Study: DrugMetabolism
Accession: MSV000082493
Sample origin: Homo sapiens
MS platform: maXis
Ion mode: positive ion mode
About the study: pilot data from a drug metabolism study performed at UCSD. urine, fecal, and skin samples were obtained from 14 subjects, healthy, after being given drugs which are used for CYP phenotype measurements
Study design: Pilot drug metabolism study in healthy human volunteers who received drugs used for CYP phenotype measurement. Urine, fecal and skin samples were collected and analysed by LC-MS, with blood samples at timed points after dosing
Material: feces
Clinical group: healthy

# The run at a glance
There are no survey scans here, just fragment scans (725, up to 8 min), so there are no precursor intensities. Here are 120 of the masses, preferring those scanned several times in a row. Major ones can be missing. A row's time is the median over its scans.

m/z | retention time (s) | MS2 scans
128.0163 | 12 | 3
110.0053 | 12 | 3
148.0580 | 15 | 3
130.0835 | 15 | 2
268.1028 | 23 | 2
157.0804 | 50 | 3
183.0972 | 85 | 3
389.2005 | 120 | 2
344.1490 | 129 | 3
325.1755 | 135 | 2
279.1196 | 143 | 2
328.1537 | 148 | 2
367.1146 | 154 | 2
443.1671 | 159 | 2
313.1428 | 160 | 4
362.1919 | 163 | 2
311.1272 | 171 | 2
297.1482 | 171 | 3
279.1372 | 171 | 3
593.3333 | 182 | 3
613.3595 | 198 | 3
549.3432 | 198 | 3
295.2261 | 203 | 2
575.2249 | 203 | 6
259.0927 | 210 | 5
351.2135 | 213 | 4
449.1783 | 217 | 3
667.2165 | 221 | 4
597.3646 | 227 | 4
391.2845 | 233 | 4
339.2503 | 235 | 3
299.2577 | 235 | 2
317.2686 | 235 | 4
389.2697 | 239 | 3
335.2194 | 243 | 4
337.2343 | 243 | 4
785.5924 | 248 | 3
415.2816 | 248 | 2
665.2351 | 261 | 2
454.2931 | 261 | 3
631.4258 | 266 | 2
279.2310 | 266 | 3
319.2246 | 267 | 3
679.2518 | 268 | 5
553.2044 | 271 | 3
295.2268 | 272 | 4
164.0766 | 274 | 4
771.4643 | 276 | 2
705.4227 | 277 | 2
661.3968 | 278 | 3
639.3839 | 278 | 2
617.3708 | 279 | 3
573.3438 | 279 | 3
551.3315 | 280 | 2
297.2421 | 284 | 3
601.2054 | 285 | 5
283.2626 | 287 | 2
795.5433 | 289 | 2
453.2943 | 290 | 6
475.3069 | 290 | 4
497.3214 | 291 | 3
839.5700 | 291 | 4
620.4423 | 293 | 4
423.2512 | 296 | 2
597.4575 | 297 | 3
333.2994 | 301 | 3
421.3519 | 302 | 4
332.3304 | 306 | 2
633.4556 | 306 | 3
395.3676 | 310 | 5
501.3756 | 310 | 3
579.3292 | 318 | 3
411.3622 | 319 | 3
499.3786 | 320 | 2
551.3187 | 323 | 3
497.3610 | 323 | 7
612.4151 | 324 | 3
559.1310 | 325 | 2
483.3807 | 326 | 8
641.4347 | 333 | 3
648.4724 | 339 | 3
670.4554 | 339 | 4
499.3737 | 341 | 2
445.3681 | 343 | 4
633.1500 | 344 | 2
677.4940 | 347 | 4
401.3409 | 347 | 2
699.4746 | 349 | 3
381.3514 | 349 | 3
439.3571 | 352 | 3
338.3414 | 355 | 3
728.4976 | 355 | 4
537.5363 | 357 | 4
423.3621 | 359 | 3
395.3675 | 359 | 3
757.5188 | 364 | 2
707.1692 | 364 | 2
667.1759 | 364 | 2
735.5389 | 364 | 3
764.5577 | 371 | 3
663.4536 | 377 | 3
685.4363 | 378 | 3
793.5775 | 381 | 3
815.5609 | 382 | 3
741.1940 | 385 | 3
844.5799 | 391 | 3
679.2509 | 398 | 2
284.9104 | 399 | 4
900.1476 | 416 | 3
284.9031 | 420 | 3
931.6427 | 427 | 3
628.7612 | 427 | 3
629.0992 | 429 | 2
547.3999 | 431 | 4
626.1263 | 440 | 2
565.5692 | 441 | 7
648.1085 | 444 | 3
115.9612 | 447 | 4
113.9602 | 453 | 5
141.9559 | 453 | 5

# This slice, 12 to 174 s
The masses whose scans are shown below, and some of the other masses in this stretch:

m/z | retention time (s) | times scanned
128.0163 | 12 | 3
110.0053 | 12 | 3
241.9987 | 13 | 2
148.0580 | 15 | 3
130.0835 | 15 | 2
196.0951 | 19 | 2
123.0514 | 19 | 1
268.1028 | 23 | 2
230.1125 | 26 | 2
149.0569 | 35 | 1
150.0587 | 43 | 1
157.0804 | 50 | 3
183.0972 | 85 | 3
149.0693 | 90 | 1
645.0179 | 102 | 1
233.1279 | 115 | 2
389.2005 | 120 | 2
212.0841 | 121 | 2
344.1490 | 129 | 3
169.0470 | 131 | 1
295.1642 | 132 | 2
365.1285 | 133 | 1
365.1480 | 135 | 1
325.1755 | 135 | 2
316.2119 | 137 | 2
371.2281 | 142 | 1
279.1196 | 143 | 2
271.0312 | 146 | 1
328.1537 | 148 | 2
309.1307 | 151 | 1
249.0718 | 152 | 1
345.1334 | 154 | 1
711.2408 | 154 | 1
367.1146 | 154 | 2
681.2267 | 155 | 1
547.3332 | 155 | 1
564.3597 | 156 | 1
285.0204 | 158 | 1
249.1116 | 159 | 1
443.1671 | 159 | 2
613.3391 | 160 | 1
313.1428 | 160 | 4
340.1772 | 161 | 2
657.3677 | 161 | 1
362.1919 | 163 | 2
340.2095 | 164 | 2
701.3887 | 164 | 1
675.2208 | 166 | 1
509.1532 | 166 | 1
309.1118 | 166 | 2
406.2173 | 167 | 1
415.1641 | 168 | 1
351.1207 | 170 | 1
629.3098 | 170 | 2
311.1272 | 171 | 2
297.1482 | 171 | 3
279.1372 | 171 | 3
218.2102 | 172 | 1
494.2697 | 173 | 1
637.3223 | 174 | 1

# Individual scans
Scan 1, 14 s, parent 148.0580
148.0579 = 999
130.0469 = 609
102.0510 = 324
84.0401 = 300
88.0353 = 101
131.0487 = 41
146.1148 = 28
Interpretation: Ion formula C3H11NNaO4+; adduct and structure open. Another ion of the same compound would help confirm this. Estimated probability 0.91.
Peaks: m/z 148.0579 C3H11NNaO4+ precursor; m/z 130.0469 C3H9NNaO3+ (H2O lost); m/z 84.0401 C2H7NNaO+ (CH2O2 + H2O lost)

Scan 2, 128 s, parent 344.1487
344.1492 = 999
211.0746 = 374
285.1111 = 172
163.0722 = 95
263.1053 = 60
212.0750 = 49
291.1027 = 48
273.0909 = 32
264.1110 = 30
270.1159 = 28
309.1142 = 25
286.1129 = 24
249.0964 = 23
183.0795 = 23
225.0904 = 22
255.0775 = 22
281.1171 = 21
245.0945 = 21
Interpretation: Ion formula C19H22NO5+; adduct and structure open. Estimated probability 0.96.
Peaks: m/z 344.1492 C19H22NO5+ precursor; m/z 291.1027 C19H15O3+ (2 H2O + NH3 lost); m/z 285.1111 C17H17O4+ (C2H5NO lost); m/z 281.1171 C18H17O3+ (CH5NO2 lost); m/z 273.0909 C19H13O2+; m/z 263.1053 C18H15O2+; m/z 255.0775 C19H11O+; m/z 245.0945 C18H13O+; m/z 225.0904 C15H13O2+; m/z 211.0746 C14H11O2+; m/z 183.0795 C13H11O+

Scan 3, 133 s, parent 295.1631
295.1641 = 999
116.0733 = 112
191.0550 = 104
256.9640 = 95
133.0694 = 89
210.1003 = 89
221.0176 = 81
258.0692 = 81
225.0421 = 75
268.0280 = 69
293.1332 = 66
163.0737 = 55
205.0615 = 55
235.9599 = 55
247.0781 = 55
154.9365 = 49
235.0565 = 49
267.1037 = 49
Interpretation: Ion formula C15H23N2O4+; adduct and structure open. A better scan would help confirm this.

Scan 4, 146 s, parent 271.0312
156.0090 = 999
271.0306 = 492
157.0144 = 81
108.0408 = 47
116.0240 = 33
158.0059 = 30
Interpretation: [M+H]+, C9H10N4O2S2, c1cc(S(=O)(=O)Nc2nnc(C)s2)ccc1N, sulfamethizole [level 2] Stereochemistry is not determined.

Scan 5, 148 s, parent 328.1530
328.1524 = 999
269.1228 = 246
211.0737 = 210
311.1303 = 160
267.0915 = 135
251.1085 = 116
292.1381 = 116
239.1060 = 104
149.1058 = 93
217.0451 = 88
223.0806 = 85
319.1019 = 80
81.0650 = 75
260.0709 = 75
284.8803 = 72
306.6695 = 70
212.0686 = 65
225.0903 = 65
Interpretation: Ion formula C19H22NO4+; adduct and structure open. A better scan would help confirm this.

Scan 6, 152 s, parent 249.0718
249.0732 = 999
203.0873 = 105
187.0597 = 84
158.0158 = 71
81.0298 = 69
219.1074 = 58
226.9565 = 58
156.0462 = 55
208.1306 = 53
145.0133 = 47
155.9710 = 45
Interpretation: Tentative composition C11H14NaO5+. Another ion of the same compound would help confirm this.

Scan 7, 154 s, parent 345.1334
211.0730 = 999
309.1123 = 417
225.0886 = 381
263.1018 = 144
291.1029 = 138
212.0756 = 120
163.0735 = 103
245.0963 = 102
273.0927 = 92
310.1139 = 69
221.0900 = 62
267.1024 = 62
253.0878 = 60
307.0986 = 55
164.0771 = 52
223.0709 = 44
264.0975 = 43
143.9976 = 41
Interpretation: Likely formula C19H20O6 ([M+H]+, ion C19H21O6+). Estimated probability 0.92.
Ranked candidates for C19H20O6 [M+H]+: carpinontriol B, O=C1CCc2ccc(O)c(c2)-c2cc(ccc2O)CC(O)C(O)C1O: 0.13; Carpinontriol A, O=C1CC(O)C(O)Cc2ccc(O)c(c2)-c2cc(ccc2O)CC1O: 0.11; O=C1CC(O)Cc2ccc(O)c(c2)-c2cc(ccc2O)CC(O)C1O: 0.04; something else: 0.72
Peaks: m/z 309.1123 C19H17O4+ (2 H2O lost); m/z 291.1029 C19H15O3+ (3 H2O lost); m/z 267.1024 C17H15O3+ (C2H6O3 lost); m/z 245.0963 C18H13O+; m/z 225.0886 C15H13O2+; m/z 211.0730 C14H11O2+; m/z 163.0735 C10H11O2+

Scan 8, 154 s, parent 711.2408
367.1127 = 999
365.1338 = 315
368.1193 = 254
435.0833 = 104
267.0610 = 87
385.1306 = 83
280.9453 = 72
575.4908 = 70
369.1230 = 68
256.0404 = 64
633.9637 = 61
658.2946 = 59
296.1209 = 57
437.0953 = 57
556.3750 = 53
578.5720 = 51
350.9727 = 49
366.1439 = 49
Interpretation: Appears at about the same time as scan 7, and together they fit one molecule, C19H20O6, as [M+H]+ there and [2M+Na]+ here. So this ion is probably C38H40NaO12+.
Peaks: m/z 267.0610 C14H12NaO4+

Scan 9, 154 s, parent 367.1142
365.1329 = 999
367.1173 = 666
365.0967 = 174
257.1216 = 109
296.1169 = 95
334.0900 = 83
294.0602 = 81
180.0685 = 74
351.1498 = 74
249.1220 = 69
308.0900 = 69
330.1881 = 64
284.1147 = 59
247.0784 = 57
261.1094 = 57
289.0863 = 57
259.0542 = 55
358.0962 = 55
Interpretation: Comes out with scan 7, and together they fit one molecule, C19H20O6, as [M+H]+ there and [M+Na]+ here. That would make the ion C19H20NaO6+.

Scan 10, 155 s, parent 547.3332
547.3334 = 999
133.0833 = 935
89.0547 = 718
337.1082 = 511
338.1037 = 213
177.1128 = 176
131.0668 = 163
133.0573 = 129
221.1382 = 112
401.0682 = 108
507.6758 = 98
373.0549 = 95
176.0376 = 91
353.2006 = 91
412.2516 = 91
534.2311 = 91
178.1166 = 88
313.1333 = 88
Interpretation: Ion formula C24H51O13+; adduct and structure open. A better scan would help confirm this. Some main peaks are unassigned, so the spectrum may be mixed.

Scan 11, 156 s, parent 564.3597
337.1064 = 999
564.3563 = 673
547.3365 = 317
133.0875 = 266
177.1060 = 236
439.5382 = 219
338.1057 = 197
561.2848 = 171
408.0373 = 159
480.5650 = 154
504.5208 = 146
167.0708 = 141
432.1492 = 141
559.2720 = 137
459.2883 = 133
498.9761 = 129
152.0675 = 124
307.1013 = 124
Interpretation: Ion formula C24H54NO13+; adduct and structure open. A better scan would help confirm this. Some main peaks are unassigned, so the spectrum may be mixed.

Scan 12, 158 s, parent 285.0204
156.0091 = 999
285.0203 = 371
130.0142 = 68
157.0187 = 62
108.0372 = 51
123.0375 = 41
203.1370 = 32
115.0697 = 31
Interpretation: Tentatively Sulfaclozine, Nc1ccc(S(=O)(=O)Nc2cncc(Cl)n2)cc1 (C10H9ClN4O2S, [M+H]+). Estimated probability 0.56.
Ranked candidates for C10H9ClN4O2S [M+H]+: Sulfaclozine, Nc1ccc(S(=O)(=O)Nc2cncc(Cl)n2)cc1: 0.56; Sulfachloropyridazine, Nc1ccc(S(=O)(=O)Nc2ccc(Cl)nn2)cc1: 0.37; something else: 0.07

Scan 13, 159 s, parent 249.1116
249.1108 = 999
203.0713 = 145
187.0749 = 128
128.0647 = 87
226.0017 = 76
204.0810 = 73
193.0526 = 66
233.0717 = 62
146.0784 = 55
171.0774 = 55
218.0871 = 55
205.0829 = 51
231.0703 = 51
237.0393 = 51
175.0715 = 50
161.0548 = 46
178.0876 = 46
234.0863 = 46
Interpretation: Tentative composition C14H17O4+.

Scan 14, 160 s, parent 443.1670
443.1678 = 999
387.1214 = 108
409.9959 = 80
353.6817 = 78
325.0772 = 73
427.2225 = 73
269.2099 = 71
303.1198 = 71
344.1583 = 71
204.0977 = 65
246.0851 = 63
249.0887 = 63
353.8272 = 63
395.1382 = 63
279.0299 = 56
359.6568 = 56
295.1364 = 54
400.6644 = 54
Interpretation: Tentative composition C22H28NaO8+.

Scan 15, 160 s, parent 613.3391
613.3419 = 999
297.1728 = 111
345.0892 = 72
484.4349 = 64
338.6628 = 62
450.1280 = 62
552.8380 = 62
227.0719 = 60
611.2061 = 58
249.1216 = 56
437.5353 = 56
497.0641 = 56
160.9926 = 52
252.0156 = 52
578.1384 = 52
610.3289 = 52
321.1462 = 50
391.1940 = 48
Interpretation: Tentative composition C26H54NaO14+. Another ion of the same compound would help confirm this.

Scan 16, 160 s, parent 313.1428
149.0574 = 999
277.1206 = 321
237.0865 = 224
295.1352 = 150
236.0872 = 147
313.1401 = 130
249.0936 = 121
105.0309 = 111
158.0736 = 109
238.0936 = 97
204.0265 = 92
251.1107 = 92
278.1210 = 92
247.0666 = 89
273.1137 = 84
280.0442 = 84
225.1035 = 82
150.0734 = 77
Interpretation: Tentative composition C19H21O4+. Estimated probability 0.53.
Peaks: m/z 313.1401 C19H21O4+ precursor; m/z 277.1206 C19H17O2+ (2 H2O lost); m/z 273.1137 C16H17O4+ (C3H4 lost); m/z 149.0574 C9H9O2+

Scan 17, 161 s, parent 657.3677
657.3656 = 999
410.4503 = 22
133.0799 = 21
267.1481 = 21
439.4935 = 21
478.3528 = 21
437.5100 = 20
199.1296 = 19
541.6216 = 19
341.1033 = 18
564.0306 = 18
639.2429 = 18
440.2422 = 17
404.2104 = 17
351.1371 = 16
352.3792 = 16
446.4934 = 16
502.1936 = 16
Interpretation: Tentative composition C28H58NaO15+. Another ion of the same compound would help confirm this.

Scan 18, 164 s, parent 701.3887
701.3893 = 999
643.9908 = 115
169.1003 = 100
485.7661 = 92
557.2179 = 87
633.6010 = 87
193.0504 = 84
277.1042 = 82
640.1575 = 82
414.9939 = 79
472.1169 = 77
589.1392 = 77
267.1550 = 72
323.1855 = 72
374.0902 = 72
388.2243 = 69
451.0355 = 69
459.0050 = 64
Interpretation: Tentative composition C30H62NaO16+. Another ion of the same compound would help confirm this.

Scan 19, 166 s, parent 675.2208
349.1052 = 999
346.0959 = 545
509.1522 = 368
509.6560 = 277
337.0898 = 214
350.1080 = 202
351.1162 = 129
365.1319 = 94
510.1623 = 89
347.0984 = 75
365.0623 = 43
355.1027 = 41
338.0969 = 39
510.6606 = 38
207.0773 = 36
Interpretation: Tentative composition C38H36NaO10+. Estimated probability 0.83.
Peaks: m/z 355.1027 C16H19O9+

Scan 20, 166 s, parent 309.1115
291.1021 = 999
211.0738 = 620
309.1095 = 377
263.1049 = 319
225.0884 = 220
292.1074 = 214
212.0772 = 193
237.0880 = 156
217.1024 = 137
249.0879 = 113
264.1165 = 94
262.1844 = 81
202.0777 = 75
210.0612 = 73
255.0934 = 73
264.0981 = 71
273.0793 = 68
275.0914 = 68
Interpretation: Likely formula C19H16O4 ([M+H]+, ion C19H17O4+). Estimated probability 0.76.
Peaks: m/z 309.1095 C19H17O4+ precursor; m/z 291.1021 C19H15O3+ (H2O lost); m/z 263.1049 C18H15O2+ (CH2O2 lost); m/z 249.0879 C17H13O2+ (C2H4O2 lost); m/z 237.0880 C16H13O2+ (C3H4O2 lost); m/z 225.0884 C15H13O2+ (C4H4O2 lost); m/z 217.1024 C17H13+ (C2H4O4 lost); m/z 211.0738 C14H11O2+ (C5H6O2 lost)

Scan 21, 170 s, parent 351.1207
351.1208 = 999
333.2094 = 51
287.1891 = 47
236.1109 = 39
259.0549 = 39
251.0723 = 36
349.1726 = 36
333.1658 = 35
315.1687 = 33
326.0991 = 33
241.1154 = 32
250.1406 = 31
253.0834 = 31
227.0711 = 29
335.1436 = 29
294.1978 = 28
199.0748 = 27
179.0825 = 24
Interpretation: Ion formula C19H20NaO5+; adduct and structure open. Another ion of the same compound would help confirm this.

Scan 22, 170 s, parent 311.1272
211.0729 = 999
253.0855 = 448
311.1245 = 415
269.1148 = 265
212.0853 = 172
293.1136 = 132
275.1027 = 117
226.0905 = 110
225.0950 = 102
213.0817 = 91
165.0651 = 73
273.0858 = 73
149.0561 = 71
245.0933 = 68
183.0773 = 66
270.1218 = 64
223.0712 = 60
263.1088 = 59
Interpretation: Tentative composition C19H19O4+. Estimated probability 0.80.
Peaks: m/z 311.1245 C19H19O4+ precursor; m/z 293.1136 C19H17O3+ (H2O lost); m/z 275.1027 C19H15O2+ (2 H2O lost); m/z 269.1148 C17H17O3+ (C2H2O lost); m/z 253.0855 C16H13O3+ (C3H6O lost); m/z 245.0933 C18H13O+; m/z 211.0729 C14H11O2+

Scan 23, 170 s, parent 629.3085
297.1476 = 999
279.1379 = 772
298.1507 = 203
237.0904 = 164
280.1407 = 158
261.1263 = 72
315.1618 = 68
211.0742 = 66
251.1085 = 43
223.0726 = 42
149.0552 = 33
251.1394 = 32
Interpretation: Ion formula C38H45O8+; adduct and structure open. Estimated probability 0.99.
Peaks: m/z 297.1476 C19H21O3+; m/z 279.1379 C19H19O2+; m/z 261.1263 C19H17O+; m/z 237.0904 C16H13O2+; m/z 223.0726 C15H11O2+; m/z 211.0742 C14H11O2+

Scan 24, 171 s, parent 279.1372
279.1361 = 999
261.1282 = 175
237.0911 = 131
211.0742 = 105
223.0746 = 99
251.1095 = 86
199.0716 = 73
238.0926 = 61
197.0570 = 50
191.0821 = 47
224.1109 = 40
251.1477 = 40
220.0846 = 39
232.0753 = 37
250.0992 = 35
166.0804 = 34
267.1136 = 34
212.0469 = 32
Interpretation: Ion formula C19H19O2+; adduct and structure open.

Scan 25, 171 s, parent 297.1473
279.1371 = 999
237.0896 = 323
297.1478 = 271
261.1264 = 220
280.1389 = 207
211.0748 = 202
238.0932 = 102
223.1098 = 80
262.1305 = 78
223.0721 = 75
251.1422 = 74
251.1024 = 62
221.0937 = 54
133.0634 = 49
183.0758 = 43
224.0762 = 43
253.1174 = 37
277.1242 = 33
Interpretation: Likely formula C19H20O3 ([M+H]+, ion C19H21O3+). Estimated probability 0.93.
Peaks: m/z 297.1478 C19H21O3+ precursor; m/z 279.1371 C19H19O2+ (H2O lost); m/z 261.1264 C19H17O+ (2 H2O lost); m/z 251.1422 C18H19O+ (CH2O2 lost); m/z 237.0896 C16H13O2+ (C3H8O lost); m/z 223.1098 C16H15O+ (C3H6O2 lost); m/z 223.0721 C15H11O2+ (C4H10O lost); m/z 221.0937 C16H13O+ (C3H8O2 lost); m/z 211.0748 C14H11O2+ (C5H10O lost); m/z 133.0634 C9H9O+

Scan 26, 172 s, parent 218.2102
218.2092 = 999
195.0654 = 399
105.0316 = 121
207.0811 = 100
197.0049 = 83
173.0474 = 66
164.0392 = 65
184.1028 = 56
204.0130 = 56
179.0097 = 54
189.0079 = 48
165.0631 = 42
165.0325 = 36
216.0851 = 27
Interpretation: Tentative composition C12H28NO2+. A better scan would help confirm this.

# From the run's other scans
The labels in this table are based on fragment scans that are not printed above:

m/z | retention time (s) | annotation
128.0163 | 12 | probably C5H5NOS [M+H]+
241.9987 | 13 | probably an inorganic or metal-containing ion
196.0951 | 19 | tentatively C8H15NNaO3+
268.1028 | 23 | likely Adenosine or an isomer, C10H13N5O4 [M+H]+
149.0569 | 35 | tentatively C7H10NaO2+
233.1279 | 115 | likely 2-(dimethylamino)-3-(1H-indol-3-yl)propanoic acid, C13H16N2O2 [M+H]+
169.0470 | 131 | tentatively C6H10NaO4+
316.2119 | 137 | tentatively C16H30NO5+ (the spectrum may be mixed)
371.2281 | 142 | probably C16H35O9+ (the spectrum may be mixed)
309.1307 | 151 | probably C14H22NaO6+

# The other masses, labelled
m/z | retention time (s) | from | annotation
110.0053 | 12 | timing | probably [M+H-H2O]+ of the molecule that gives 128.0163 (C5H5NOS)
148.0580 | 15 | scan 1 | probably C3H11NNaO4+
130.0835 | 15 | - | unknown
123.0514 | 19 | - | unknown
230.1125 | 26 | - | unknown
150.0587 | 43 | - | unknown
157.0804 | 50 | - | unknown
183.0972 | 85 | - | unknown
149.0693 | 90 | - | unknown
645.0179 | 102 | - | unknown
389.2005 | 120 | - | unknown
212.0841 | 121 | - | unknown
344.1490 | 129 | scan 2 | C19H22NO5+
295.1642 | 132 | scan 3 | probably C15H23N2O4+
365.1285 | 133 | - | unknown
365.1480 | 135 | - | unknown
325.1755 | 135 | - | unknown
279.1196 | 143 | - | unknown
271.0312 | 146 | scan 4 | putatively sulfamethizole, C9H10N4O2S2 [M+H]+, often an added standard
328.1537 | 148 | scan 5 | probably C19H22NO4+
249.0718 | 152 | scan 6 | tentatively C11H14NaO5+
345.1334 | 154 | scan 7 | probably C19H20O6 [M+H]+
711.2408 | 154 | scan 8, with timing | probably [2M+Na]+ of the molecule that gives 345.1334 (C19H20O6)
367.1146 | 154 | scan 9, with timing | probably [M+Na]+ of the molecule that gives 345.1334 (C19H20O6)
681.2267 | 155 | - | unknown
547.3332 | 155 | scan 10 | probably C24H51O13+ (the spectrum may be mixed)
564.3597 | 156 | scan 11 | probably C24H54NO13+ (the spectrum may be mixed)
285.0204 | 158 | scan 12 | tentatively Sulfaclozine, C10H9ClN4O2S [M+H]+, often an added standard
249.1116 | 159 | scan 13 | tentatively C14H17O4+
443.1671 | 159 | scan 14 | tentatively C22H28NaO8+
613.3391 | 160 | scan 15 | tentatively C26H54NaO14+
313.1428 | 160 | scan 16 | tentatively C19H21O4+
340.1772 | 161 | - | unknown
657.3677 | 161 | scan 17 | tentatively C28H58NaO15+
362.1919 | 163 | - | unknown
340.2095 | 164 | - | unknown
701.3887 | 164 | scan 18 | tentatively C30H62NaO16+
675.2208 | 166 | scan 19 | tentatively C38H36NaO10+
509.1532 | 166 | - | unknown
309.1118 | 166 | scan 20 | probably C19H16O4 [M+H]+
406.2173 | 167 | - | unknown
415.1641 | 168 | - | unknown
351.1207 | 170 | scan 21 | probably C19H20NaO5+
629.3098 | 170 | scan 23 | C38H45O8+
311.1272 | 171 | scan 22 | tentatively C19H19O4+
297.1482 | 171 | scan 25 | probably C19H20O3 [M+H]+
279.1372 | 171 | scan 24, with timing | probably [M+H-H2O]+ of the molecule that gives 297.1482 (C19H20O3)
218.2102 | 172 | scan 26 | tentatively C12H28NO2+
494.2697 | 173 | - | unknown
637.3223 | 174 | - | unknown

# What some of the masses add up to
- At 12 s, 2 masses probably come from one molecule, C5H5NOS: 128.0163 [M+H]+ and 110.0053 [M+H-H2O]+.
- At 154 s, 3 masses probably come from one molecule, C19H20O6: 345.1334 [M+H]+, 367.1146 [M+Na]+ and 711.2408 [2M+Na]+.
- At 171 s, 2 masses probably come from one molecule, C19H20O3: 297.1482 [M+H]+ and 279.1372 [M+H-H2O]+.